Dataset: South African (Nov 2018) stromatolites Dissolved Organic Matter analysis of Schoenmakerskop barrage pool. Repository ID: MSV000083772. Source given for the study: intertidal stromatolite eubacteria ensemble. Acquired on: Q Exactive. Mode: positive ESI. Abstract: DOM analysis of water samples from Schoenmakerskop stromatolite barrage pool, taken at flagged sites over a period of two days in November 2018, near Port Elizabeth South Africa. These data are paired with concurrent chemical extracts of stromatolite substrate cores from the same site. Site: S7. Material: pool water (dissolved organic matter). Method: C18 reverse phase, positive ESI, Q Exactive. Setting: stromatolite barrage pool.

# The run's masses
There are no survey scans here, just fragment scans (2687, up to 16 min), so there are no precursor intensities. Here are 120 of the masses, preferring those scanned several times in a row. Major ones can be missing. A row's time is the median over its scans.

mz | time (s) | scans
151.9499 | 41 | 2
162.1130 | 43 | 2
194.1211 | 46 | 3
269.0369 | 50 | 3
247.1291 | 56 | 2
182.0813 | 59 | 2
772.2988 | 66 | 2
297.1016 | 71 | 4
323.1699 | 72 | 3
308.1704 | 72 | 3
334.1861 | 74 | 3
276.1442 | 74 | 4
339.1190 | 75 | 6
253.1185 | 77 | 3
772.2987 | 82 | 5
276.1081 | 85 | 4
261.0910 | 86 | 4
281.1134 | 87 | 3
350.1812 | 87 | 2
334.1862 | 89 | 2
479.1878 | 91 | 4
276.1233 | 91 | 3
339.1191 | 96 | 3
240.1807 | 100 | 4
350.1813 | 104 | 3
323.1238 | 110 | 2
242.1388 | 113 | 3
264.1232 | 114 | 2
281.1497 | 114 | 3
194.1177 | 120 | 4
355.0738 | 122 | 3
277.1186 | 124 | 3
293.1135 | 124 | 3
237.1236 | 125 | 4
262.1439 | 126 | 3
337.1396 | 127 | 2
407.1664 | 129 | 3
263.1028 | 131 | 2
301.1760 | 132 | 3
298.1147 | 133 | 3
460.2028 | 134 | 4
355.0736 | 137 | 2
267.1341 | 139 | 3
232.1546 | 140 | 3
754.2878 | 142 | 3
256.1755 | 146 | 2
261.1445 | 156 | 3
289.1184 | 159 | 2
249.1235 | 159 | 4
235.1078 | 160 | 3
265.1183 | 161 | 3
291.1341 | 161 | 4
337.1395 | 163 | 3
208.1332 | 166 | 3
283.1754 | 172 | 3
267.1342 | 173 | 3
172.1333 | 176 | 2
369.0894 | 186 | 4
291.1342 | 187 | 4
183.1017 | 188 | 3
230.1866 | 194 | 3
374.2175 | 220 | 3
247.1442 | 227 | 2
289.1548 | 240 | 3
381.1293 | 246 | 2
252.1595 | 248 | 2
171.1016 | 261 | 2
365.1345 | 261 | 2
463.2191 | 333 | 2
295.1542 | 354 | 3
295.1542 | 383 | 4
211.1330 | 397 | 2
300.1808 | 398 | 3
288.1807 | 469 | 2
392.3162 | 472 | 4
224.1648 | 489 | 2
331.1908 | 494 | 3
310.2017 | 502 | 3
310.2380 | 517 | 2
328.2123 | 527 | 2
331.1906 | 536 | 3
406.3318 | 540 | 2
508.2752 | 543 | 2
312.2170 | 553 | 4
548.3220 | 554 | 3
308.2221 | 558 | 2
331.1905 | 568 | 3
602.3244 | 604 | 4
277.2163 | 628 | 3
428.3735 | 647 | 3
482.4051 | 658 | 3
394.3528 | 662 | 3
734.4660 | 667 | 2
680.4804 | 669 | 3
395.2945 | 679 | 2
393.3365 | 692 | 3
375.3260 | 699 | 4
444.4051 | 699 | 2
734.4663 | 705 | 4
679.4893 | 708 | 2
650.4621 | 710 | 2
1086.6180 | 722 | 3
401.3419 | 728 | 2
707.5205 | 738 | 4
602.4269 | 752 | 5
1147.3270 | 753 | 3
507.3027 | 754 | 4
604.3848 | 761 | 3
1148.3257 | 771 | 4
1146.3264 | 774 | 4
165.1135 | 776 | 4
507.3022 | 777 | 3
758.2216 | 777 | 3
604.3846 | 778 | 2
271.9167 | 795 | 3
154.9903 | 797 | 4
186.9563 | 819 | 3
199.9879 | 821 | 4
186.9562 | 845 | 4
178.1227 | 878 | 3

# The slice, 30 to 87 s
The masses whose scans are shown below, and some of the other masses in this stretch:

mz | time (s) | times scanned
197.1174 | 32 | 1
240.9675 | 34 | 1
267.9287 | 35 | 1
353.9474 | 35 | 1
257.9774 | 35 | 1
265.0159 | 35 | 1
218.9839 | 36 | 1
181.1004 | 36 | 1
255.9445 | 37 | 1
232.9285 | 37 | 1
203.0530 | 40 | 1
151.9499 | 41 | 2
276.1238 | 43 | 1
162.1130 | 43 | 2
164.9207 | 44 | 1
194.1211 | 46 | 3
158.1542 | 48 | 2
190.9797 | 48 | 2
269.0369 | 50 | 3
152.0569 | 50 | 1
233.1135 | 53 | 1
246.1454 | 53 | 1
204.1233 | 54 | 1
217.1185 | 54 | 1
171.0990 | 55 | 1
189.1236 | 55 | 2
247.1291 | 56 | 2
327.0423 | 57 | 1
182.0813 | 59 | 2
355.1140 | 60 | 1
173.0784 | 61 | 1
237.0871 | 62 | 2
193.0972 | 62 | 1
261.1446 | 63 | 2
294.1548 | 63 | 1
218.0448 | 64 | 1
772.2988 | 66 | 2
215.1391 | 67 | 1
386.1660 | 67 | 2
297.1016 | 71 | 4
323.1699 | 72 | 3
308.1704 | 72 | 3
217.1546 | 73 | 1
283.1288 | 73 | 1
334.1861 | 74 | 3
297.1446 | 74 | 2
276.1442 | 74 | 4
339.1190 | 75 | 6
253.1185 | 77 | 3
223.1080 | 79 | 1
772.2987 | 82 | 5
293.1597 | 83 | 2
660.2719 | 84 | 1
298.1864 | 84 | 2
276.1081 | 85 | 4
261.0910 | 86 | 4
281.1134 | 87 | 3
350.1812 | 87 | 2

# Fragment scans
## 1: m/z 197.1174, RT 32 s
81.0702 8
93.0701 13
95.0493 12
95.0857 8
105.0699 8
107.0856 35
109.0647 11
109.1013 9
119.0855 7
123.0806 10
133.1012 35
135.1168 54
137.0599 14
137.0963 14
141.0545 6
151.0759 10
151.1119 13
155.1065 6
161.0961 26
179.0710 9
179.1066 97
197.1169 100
[M+H]+, C11H16O3, CC1(C)CC(O)CC2(C)OC(=O)C=C12, Loliolide [level 2]

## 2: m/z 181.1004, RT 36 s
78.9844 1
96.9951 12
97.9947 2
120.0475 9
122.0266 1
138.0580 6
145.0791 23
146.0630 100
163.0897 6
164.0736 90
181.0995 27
Ion C6H17N2O2S+, likely [M+H]+ of C6H16N2O2S; structure open.

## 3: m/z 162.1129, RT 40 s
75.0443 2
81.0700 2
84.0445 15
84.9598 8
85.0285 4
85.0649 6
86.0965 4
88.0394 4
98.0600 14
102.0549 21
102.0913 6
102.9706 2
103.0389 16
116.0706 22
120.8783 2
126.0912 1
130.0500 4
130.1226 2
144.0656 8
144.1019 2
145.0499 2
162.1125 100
Composition C7H16NO3+; not identified further.

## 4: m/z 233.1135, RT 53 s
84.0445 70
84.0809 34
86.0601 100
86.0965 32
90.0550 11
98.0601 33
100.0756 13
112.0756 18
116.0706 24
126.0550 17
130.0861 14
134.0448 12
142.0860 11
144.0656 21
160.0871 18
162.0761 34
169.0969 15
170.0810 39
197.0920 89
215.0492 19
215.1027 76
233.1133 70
Fragments: 197.0920 C9H13N2O3+, 86.0601 C4H8NO+. Ion C9H17N2O5+, likely [M+H]+ of C9H16N2O5; structure open.

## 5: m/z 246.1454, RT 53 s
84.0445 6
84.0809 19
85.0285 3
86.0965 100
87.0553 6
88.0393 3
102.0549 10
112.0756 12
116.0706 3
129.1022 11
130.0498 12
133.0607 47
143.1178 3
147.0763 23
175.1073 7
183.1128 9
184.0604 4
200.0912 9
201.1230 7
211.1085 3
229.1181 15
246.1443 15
Ion C10H20N3O4+, likely [M+H]+ of C10H19N3O4; structure open. Likely class: Carboxylic acids and derivatives.

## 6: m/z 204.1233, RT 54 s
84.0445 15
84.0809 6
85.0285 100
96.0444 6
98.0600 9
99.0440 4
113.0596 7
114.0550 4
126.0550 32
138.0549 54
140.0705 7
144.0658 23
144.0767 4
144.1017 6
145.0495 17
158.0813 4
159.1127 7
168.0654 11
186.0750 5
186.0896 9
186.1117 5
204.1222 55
Assigned product ions: 138.0549 C7H8NO2+, 126.0550 C6H8NO2+, 85.0285 C4H5O2+. Composition C9H18NO4+; not identified further.

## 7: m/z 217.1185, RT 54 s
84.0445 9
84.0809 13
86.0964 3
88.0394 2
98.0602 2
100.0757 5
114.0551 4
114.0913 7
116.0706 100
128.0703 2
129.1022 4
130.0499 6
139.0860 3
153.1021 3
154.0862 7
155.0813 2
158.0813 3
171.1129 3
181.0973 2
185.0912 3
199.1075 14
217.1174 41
Assigned ions: 199.1075 C9H15N2O3+, 116.0706 C5H10NO2+, 84.0809 C5H10N+, 84.0445 C4H6NO+. Ion C9H17N2O4+, likely [M+H]+ of C9H16N2O4; structure open. Likely class: Carboxylic acids and derivatives.

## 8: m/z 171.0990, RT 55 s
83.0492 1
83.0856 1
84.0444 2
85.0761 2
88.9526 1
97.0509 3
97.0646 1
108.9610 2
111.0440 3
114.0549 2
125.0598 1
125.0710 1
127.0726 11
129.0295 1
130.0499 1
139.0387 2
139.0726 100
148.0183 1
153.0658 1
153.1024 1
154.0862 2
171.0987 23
Ion C5H11N6O+, likely [M+H]+ of C5H10N6O; structure open.
Candidates for C5H10N6O [M+H]+, with the chance of each: 2-N-(methoxymethyl)-1,3,5-triazine-2,4,6-triamine, COCNc1nc(N)nc(N)n1: 0.46; not listed: 0.54

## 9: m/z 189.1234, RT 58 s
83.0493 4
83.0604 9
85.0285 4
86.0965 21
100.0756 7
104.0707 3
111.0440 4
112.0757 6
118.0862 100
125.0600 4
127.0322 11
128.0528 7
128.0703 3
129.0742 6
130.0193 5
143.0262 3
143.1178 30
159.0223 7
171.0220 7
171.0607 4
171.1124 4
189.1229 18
Assigned ions: 143.1178 C7H15N2O+, 118.0862 C5H12NO2+, 86.0965 C5H12N+, 83.0604 C4H7N2+. Ion C8H17N2O3+, likely [M+H]+ of C8H16N2O3; structure open.
Candidates for C8H16N2O3 [M+H]+, with the chance of each: Ala-Val, CC(N)C(=O)NC(C(=O)O)C(C)C: 0.16; not listed: 0.84

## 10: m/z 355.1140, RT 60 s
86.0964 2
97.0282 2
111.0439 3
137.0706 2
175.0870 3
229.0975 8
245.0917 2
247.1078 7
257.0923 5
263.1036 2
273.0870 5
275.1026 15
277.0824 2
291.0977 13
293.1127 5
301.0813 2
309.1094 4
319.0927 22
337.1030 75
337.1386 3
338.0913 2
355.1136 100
Ion C15H19N2O8+, likely [M+H]+ of C15H18N2O8; structure open.
Candidates for C15H18N2O8 [M+H]+, with the chance of each: O=C(O)CCCC(NC=CC1=CC(C(=O)O)=NC(C(=O)O)C1)C(=O)O (in silico): 0.08; Nc1c(CC(=O)O)c(N)c(CC(=O)O)c(CC(=O)O)c1CCC(=O)O: 0.04; Nc1c(CCC(=O)O)c(CC(=O)O)c(N)c(CC(=O)O)c1CC(=O)O: 0.03; not listed: 0.85

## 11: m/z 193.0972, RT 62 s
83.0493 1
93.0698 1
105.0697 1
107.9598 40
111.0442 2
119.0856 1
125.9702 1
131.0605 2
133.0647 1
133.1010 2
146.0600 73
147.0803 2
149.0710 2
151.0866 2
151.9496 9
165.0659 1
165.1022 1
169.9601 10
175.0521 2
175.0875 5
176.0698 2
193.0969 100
Composition C10H13N2O2+; not identified further.

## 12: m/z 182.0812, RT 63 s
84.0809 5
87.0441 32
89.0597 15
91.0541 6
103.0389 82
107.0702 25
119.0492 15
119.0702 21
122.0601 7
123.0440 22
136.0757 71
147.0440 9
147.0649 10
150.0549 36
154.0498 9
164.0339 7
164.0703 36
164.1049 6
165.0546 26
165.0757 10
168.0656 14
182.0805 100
Assigned product ions: 136.0757 C8H10NO+, 103.0389 C4H7O3+. Ion C9H12NO3+, likely [M+H]+ of C9H11NO3; structure open.
Candidates for C9H11NO3 [M+H]+, with the chance of each: Tyrosine, NC(Cc1ccc(O)cc1)C(=O)O: 0.45; not listed: 0.55

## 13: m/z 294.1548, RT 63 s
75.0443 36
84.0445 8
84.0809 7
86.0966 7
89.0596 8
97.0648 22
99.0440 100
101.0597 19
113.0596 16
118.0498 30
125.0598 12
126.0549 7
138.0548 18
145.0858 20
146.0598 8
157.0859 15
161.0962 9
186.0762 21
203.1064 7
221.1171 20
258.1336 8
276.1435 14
Assigned product ions: 99.0440 C5H7O2+, 75.0443 C3H7O2+. Ion C12H24NO7+, likely [M+H]+ of C12H23NO7; structure open.

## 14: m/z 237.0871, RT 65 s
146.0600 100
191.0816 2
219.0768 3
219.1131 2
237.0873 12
Composition C11H13N2O4+; not identified further.
Candidates for C11H12N2O4 [M+H]+, with the chance of each: 3-(3-hydroxy-2-oxo-2,3-dihydro-1H-indol-3-yl)-alanine, NC(CC1(O)C(=O)Nc2ccccc21)C(=O)O: 0.34; O=C(O)C(Cc1c[nH]c2ccc(O)cc12)NO: 0.06; Formylkynurenine, NC(CC(=O)c1ccccc1NC=O)C(=O)O: 0.04; not listed: 0.56

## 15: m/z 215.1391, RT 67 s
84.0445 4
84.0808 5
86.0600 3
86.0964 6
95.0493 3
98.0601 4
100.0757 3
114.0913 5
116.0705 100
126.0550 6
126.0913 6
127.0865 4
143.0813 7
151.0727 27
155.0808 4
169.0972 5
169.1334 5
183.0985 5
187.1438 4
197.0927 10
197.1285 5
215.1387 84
Ion C10H19N2O3+, likely [M+H]+ of C10H18N2O3; structure open.

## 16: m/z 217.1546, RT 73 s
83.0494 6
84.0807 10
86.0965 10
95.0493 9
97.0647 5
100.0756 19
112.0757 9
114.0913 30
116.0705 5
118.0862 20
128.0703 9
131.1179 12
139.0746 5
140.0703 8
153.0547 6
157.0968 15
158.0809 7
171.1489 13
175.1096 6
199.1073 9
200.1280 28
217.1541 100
Ion C10H21N2O3+, likely [M+H]+ of C10H20N2O3; structure open.
Candidates for C10H20N2O3 [M+H]+, with the chance of each: 2-(5-aminopentanoylamino)-3-methylbutanoic acid, CC(C)C(NC(=O)CCCCN)C(=O)O: 0.19; not listed: 0.81

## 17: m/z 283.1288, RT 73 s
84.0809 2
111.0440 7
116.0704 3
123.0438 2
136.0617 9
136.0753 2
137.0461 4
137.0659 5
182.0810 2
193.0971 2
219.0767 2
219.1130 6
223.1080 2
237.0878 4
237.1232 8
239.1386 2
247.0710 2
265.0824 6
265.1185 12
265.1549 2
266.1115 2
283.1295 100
Fragment formulas: 265.1185 C13H17N2O4+, 237.1232 C12H17N2O3+. Composition C13H19N2O5+; not identified further.

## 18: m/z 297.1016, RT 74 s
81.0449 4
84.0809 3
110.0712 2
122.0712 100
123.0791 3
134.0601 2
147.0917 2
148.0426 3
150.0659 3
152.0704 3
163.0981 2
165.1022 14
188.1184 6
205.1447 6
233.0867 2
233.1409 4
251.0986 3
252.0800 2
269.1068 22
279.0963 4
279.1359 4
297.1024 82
Composition C12H17N4O3S+; not identified further. Likely class: Diazines.

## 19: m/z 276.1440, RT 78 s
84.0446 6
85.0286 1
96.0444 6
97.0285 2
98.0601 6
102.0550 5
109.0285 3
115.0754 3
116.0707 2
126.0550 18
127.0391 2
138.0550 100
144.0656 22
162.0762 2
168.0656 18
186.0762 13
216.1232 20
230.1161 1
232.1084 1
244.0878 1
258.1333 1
Composition C12H22NO6+; not identified further. Likely class: Organooxygen compounds.

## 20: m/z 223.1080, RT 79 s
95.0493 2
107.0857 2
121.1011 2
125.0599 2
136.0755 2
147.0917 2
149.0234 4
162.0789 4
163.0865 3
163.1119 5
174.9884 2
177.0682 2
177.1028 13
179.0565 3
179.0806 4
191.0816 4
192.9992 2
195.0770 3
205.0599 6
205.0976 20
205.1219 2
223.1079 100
Composition C11H15N2O3+; not identified further.

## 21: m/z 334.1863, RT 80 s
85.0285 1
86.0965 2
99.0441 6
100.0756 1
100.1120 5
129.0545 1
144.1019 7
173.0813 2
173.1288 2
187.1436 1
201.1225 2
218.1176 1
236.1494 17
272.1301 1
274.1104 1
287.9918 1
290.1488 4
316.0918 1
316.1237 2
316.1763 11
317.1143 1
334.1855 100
Best ion formula, uncertain: C15H28NO7+. This ion alone may not settle the call.

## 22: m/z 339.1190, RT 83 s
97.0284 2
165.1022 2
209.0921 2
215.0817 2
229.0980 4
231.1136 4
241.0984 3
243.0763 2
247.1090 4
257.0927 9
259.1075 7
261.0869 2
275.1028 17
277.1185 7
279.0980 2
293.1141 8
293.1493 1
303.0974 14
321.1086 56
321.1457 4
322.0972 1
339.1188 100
Ion C15H19N2O7+, likely [M+H]+ of C15H18N2O7; structure open.

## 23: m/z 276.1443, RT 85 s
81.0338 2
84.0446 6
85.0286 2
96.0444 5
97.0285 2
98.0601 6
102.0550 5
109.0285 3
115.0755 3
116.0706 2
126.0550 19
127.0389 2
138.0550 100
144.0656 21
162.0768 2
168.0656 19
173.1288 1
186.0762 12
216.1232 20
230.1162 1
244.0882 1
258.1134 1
Composition C12H22NO6+; not identified further. Likely class: Organooxygen compounds.

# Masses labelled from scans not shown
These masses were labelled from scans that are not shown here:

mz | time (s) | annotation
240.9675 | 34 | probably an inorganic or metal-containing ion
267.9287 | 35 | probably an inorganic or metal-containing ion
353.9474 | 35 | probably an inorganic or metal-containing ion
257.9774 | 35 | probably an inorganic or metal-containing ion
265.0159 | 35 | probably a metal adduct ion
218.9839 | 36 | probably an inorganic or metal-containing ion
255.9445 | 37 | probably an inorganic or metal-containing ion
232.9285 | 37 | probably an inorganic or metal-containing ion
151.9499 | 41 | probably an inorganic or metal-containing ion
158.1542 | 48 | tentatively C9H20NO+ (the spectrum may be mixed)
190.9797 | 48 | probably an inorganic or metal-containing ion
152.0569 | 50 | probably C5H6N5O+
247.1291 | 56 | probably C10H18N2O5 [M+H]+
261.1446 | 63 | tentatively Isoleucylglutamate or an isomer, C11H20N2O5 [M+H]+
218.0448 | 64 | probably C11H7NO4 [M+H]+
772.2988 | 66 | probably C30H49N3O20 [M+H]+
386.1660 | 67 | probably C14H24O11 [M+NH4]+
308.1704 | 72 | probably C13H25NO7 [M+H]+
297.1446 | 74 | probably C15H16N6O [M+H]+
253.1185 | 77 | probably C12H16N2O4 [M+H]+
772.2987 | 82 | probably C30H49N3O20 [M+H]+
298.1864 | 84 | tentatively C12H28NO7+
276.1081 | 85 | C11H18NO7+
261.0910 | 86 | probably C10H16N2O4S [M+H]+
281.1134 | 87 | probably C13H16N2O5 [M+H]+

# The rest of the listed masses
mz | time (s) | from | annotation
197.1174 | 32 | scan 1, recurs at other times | putatively Loliolide, C11H16O3 [M+H]+ (perhaps background, or a peak's tail)
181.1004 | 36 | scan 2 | probably C6H16N2O2S [M+H]+
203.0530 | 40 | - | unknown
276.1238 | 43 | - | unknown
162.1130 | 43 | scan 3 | C7H16NO3+
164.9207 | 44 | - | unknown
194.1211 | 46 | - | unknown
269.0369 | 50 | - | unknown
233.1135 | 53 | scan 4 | probably C9H16N2O5 [M+H]+
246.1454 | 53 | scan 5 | probably C10H19N3O4 [M+H]+
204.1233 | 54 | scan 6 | C9H18NO4+
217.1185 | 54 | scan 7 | probably C9H16N2O4 [M+H]+
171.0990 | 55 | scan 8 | probably C5H10N6O [M+H]+
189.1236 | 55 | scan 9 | probably C8H16N2O3 [M+H]+
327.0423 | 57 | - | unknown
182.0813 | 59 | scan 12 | probably C9H11NO3 [M+H]+
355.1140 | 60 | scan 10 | probably C15H18N2O8 [M+H]+
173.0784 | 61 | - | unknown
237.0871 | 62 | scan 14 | C11H13N2O4+
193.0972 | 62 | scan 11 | C10H13N2O2+
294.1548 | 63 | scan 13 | probably C12H23NO7 [M+H]+
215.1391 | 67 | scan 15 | probably C10H18N2O3 [M+H]+
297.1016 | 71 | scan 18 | C12H17N4O3S+
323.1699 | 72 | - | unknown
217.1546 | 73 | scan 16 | probably C10H20N2O3 [M+H]+
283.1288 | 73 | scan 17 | C13H19N2O5+
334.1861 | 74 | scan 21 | tentatively C15H28NO7+
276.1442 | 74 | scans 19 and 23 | C12H22NO6+
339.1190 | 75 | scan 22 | probably C15H18N2O7 [M+H]+
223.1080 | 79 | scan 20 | C11H15N2O3+
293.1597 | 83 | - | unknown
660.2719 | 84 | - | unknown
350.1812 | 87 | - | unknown